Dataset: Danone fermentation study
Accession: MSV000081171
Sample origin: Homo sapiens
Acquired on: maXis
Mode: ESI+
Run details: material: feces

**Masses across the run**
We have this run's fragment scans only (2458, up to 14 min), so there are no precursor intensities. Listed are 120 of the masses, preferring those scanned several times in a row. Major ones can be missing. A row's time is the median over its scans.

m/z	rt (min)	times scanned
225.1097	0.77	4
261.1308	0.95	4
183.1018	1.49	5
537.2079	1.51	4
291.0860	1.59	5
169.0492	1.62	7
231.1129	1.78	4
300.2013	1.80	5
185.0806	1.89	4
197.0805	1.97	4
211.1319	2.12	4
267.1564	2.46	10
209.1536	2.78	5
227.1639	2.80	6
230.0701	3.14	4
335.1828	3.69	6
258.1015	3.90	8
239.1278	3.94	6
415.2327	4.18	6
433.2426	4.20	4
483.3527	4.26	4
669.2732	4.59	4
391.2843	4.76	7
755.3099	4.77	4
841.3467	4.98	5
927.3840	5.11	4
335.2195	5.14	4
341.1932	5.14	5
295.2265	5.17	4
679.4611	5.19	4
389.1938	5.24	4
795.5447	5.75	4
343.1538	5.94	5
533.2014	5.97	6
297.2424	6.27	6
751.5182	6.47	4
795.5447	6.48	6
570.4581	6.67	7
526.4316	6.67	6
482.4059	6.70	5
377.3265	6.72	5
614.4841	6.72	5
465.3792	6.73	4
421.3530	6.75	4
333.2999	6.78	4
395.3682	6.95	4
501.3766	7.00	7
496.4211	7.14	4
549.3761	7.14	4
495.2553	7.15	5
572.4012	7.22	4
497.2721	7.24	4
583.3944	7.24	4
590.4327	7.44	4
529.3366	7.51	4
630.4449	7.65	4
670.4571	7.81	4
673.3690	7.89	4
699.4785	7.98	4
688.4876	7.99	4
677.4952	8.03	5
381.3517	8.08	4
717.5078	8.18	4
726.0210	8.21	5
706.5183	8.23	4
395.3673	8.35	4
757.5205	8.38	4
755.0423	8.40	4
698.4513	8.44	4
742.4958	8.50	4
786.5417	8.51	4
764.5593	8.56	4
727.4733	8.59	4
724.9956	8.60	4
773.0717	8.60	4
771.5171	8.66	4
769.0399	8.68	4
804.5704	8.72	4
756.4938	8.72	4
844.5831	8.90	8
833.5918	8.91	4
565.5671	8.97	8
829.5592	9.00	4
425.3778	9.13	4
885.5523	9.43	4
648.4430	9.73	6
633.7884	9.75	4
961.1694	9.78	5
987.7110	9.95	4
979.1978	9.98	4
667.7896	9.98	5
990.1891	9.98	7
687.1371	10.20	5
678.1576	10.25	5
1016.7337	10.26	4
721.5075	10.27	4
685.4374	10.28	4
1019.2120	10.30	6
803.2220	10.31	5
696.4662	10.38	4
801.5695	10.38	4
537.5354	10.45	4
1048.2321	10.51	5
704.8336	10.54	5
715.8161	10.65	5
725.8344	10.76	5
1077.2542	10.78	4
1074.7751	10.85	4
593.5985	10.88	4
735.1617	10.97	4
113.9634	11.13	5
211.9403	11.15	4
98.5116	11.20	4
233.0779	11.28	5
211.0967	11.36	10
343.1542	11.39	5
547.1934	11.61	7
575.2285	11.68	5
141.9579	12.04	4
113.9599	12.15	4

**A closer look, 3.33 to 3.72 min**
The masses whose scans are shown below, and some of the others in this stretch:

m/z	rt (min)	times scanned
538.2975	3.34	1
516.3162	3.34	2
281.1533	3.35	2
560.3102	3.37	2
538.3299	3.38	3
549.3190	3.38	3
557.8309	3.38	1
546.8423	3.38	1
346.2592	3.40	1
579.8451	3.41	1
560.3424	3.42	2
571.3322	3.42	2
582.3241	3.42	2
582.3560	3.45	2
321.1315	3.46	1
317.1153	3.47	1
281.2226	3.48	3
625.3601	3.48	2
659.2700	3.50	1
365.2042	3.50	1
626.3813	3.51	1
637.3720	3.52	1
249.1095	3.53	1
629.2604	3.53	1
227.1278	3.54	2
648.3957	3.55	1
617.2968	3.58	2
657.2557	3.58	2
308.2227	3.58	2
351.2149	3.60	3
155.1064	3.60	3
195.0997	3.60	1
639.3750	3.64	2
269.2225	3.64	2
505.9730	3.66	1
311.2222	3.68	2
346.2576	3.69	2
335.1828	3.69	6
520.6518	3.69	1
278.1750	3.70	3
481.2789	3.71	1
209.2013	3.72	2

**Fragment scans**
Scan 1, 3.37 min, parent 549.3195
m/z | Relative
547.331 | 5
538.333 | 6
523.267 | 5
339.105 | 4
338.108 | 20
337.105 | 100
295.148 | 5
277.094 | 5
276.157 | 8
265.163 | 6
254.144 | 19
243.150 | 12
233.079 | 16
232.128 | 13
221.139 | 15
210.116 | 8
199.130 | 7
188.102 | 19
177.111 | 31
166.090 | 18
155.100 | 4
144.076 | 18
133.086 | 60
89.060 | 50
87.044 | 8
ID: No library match. Formula: undetermined. Low-mass fragments fit 144.076 C5H10N3O2+, 133.086 C6H13O3+, 89.060 C4H9O2+, 87.044 C4H7O2+. Commonly read as 133.086 (polyethylene glycol unit), 89.060 (polyethylene glycol unit), though other structures fit.

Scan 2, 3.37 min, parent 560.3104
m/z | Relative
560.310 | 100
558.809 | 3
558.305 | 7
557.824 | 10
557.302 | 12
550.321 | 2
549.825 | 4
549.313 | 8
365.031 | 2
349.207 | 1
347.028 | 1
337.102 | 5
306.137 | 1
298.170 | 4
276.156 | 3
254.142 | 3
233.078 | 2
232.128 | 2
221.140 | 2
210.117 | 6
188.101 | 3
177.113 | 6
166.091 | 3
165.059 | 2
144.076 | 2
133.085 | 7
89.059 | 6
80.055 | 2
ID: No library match. Formula: undetermined. Low-mass fragments fit 144.076 C5H10N3O2+, 89.059 C4H9O2+. Commonly read as 89.059 (polyethylene glycol unit), though other structures fit.

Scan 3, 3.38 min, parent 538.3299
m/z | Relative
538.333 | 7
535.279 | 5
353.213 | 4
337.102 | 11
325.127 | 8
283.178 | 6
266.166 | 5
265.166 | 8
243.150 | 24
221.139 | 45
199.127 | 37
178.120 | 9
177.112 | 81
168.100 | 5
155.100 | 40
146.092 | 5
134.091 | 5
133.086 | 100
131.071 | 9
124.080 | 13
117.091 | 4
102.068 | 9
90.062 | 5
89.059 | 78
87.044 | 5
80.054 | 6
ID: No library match. Formula: undetermined. Low-mass fragments fit 133.086 C6H13O3+, 131.071 C6H11O3+, 89.059 C4H9O2+. Commonly read as 133.086 (polyethylene glycol unit), 89.059 (polyethylene glycol unit), though other structures fit.

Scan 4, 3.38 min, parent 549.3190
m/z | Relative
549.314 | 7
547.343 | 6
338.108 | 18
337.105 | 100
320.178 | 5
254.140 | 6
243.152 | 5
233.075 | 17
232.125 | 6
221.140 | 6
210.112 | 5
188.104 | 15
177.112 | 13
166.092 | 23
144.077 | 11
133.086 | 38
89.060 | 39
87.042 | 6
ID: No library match. Formula: undetermined. Low-mass fragments fit 133.086 C6H13O3+, 89.060 C4H9O2+. Commonly read as 133.086 (polyethylene glycol unit), 89.060 (polyethylene glycol unit), though other structures fit.

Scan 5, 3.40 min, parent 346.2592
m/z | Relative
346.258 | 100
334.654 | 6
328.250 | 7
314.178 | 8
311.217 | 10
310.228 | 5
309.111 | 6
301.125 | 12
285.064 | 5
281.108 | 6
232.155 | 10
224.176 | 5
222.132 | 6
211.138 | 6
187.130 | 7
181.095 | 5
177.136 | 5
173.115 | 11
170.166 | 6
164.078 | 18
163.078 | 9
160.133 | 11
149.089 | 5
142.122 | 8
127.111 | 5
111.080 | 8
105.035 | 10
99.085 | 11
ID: Best ion formula, uncertain: C18H36NO5+. A better scan would help confirm this.

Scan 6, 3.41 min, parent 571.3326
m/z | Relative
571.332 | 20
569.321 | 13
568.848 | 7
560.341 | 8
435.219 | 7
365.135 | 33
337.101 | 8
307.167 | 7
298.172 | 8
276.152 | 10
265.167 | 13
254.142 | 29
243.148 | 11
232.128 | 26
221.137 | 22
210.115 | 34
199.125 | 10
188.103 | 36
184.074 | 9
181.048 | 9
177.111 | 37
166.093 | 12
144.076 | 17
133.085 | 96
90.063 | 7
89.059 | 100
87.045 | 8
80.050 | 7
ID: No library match. Formula: undetermined. Low-mass fragments fit 144.076 C5H10N3O2+, 89.059 C4H9O2+, 87.045 C4H7O2+, 80.050 C5H6N+. Commonly read as 89.059 (polyethylene glycol unit), though other structures fit.

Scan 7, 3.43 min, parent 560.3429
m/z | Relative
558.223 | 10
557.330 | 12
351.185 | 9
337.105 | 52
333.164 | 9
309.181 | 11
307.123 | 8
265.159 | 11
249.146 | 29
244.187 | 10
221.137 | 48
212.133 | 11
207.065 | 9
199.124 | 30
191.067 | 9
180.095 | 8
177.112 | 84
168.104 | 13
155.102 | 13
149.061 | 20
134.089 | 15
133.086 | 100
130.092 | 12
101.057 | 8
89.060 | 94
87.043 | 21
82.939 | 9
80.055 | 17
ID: Best ion formula, uncertain: C28H50NO10+. A better scan would help confirm this.
Peaks:
  265.159 C19H21O+
  221.137 C10H21O5+
  207.065 C11H11O4+
  177.112 C8H17O4+
  149.061 C9H9O2+
  133.086 C6H13O3+
  89.060 C4H9O2+

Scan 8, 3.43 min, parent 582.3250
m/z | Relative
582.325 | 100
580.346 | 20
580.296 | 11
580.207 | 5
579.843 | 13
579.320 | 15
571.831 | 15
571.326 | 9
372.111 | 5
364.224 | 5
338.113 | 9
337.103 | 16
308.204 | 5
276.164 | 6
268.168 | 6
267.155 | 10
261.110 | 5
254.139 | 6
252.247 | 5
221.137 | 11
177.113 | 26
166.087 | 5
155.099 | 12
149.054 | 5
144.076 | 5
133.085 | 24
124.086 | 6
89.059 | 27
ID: Best ion formula, uncertain: C28H49NNaO10+. Another ion of the same compound would help confirm this.

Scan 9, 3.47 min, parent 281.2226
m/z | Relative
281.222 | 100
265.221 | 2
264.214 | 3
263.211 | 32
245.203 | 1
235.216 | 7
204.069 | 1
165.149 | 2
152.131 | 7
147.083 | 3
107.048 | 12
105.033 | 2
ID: Composition C16H29N2O2+; not identified further. A better scan would help confirm this.
Peaks:
  281.222 C16H29N2O2+ (precursor)
  263.211 C16H27N2O+
  235.216 C15H27N2+
  105.033 C7H5O+

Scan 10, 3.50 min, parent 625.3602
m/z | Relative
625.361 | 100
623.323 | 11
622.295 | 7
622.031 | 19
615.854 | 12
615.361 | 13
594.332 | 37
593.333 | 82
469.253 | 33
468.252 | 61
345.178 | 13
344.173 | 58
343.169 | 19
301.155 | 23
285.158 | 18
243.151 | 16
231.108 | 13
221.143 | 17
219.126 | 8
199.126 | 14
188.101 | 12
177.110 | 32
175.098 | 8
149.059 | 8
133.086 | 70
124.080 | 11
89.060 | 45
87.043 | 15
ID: Ion C34H49N4O7+, likely [M+H]+ of C34H48N4O7; structure open. Likely class: Tetrapyrroles and derivatives. A better scan would help confirm this.
Peaks:
  625.361 C34H49N4O7+ (precursor)
  593.333 C33H45N4O6+
  468.252 C31H34NO3+
  344.173 C19H24N2O4+•
  343.169 C24H23O2+
  301.155 C17H21N2O3+
  285.158 C14H23NO5+•
  231.108 C8H15N4O4+
  175.098 C9H11N4+
  149.059 C9H9O2+

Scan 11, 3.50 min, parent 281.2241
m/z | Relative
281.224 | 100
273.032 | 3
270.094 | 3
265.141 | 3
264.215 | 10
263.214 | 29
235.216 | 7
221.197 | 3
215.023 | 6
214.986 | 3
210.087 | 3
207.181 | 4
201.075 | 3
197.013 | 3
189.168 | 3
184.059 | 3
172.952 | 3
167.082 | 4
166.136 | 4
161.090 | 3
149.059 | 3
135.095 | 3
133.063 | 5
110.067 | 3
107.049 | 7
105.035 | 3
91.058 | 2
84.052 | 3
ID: Composition C16H29N2O2+; not identified further. A better scan would help confirm this.

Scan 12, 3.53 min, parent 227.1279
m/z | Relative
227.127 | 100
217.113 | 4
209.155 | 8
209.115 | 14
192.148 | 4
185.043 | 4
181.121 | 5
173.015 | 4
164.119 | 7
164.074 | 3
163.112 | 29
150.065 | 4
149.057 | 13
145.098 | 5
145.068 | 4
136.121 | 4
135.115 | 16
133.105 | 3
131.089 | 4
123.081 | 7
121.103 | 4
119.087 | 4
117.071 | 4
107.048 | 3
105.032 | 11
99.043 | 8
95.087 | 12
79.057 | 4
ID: Composition C12H19O4+; not identified further.

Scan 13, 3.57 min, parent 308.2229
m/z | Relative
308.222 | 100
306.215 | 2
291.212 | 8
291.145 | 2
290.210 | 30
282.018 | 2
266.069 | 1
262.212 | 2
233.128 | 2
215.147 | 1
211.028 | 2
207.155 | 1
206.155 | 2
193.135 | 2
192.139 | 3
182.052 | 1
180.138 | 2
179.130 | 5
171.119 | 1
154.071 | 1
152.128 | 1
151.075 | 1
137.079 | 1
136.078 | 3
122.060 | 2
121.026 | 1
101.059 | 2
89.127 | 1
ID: Ion C18H30NO3+, likely [M+H]+ of C18H29NO3; structure open.
Chance of each structure for C18H29NO3 [M+H]+:
  O=C(O)CC1(CN2CC3(CCCCC3)CC2=O)CCCCC1 31%
  something else 69%
Peaks:
  290.210 C18H28NO2+
  180.138 C11H18NO+
  179.130 C11H17NO+•
  151.075 C9H11O2+
  122.060 C7H8NO+
  101.059 C5H9O2+

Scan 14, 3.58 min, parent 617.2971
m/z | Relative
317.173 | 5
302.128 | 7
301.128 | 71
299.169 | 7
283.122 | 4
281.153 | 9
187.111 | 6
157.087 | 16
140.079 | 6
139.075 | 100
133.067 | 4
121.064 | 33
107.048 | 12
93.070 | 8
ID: Best ion formula, uncertain: C33H45O11+.
Peaks:
  317.173 C19H25O4+
  301.128 C14H21O7+
  299.169 C12H27O8+
  281.153 C19H21O2+
  187.111 C13H15O+
  157.087 C8H13O3+
  139.075 C8H11O2+
  121.064 C8H9O+
  107.048 C7H7O+
  93.070 C7H9+

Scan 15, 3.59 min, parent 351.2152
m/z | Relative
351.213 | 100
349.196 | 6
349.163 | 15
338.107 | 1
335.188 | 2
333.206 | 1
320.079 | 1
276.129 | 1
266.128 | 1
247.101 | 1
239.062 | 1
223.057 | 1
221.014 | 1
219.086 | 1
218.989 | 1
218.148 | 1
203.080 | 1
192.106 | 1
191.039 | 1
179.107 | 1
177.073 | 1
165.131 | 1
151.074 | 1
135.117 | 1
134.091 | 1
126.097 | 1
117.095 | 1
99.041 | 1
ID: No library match. Formula: undetermined. Low-mass fragments fit 135.117 C10H15+.

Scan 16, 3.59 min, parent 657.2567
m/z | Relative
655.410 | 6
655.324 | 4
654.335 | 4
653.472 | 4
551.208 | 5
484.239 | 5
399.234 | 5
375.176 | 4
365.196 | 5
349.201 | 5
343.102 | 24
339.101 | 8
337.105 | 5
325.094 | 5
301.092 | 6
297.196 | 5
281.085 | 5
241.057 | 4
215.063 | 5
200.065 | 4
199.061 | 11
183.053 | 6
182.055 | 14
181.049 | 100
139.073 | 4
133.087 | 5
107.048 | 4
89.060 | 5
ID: Best ion formula, uncertain: C34H41O13+. A better scan would help confirm this.
Peaks:
  551.208 C27H35O12+
  399.234 C28H31O2+
  365.196 C20H29O6+
  349.201 C20H29O5+
  343.102 C15H19O9+
  339.101 C23H15O3+
  337.105 C20H17O5+
  301.092 C13H17O8+
  281.085 C10H17O9+
  199.061 C9H11O5+
  181.049 C9H9O4+
  89.060 C4H9O2+

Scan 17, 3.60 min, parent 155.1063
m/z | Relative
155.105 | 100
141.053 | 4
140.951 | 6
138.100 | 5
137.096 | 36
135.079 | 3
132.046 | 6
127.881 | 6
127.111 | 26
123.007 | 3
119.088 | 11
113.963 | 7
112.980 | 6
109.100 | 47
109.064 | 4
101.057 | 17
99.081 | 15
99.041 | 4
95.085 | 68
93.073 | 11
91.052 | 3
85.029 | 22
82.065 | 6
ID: Ion C9H15O2+, likely [M+H]+ of C9H14O2; structure open. A better scan would help confirm this.
Peaks:
  155.105 C9H15O2+ (precursor)
  137.096 C9H13O+
  127.111 C8H15O+
  109.064 C7H9O+
  99.081 C6H11O+
  95.085 C7H11+
  85.029 C4H5O2+

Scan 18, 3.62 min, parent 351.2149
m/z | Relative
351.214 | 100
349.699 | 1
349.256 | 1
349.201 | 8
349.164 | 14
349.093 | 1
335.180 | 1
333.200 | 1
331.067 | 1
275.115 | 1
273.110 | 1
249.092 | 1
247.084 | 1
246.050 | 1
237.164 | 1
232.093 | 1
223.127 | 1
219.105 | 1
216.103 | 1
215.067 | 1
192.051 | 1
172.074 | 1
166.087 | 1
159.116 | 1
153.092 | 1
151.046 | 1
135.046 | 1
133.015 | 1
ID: Best ion formula, uncertain: C20H31O5+. A better scan would help confirm this.

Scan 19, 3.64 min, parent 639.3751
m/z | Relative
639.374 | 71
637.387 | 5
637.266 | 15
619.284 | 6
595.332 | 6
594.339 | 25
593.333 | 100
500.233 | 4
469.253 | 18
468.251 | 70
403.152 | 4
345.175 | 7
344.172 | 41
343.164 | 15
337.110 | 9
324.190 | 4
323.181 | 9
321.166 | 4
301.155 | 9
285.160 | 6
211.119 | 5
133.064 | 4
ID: Ion C35H51N4O7+, likely [M+H]+ of C35H50N4O7; structure open. Likely class: Tetrapyrroles and derivatives.
Peaks:
  639.374 C35H51N4O7+ (precursor)
  593.333 C33H45N4O6+
  468.251 C26H34N3O5+
  344.172 C16H26NO7+
  343.164 C19H23N2O4+
  324.190 C16H26N3O4+
  321.166 C13H25N2O7+
  301.155 C17H21N2O3+
  285.160 C17H21N2O2+
  133.064 C9H9O+

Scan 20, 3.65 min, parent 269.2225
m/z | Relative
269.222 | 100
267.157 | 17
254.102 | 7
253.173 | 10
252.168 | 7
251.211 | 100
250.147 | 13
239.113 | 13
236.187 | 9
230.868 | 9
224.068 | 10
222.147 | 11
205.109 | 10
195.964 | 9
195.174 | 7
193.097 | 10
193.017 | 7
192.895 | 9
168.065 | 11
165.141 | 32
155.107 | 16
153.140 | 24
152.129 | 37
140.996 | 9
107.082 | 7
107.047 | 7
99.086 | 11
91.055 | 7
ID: Best ion formula, uncertain: C15H29N2O2+. A better scan would help confirm this.

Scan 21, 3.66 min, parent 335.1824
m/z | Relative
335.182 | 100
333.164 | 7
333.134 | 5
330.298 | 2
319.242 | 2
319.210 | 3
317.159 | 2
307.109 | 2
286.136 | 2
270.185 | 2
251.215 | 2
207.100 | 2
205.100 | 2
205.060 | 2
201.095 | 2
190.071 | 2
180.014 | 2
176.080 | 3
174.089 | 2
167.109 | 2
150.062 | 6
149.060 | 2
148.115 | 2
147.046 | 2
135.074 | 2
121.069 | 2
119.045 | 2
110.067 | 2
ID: Best ion formula, uncertain: C17H28NaO5+. Another ion of the same compound would help confirm this.

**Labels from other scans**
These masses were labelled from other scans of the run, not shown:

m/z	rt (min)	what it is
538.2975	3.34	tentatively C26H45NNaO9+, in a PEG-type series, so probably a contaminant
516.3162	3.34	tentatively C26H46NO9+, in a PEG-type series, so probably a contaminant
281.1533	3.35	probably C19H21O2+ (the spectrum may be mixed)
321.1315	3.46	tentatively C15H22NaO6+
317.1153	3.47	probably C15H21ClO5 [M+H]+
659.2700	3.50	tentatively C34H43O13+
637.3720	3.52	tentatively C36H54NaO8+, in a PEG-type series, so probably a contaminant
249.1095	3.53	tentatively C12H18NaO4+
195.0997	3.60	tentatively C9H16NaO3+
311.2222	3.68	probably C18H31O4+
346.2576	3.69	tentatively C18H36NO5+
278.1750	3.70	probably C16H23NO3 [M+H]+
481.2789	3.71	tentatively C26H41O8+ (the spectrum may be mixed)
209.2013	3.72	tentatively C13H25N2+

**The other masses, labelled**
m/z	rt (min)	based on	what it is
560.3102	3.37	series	likely a PEG-type polymer or detergent, in a series with steps of C2H4O
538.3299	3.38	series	likely a PEG-type polymer or detergent, in a series with steps of C2H4O
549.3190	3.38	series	likely a PEG-type polymer or detergent, in a series with steps of C2H4O
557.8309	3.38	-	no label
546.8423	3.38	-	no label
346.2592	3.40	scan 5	tentatively C18H36NO5+
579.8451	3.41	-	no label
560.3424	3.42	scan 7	tentatively C28H50NO10+, in a PEG-type series, so probably a contaminant
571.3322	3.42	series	likely a PEG-type polymer or detergent, in a series with steps of C2H4O
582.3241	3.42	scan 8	tentatively C28H49NNaO10+, in a PEG-type series, so probably a contaminant
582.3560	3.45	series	likely a PEG-type polymer or detergent, in a series with steps of C2H4O
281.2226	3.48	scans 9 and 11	probably C16H29N2O2+
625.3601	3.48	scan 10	probably C34H48N4O7 [M+H]+
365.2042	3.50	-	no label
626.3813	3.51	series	likely a PEG-type polymer or detergent, in a series with steps of C2H4O
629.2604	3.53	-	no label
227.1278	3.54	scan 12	probably C12H19O4+
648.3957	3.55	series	likely a PEG-type polymer or detergent, in a series with steps of C2H4O
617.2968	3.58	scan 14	tentatively C33H45O11+
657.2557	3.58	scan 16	tentatively C34H41O13+
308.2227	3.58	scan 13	probably C18H29NO3 [M+H]+
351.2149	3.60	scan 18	tentatively C20H31O5+
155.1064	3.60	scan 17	probably C9H14O2 [M+H]+
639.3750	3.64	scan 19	probably C35H50N4O7 [M+H]+
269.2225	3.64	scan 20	tentatively C15H29N2O2+
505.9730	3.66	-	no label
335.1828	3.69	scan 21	tentatively C17H28NaO5+
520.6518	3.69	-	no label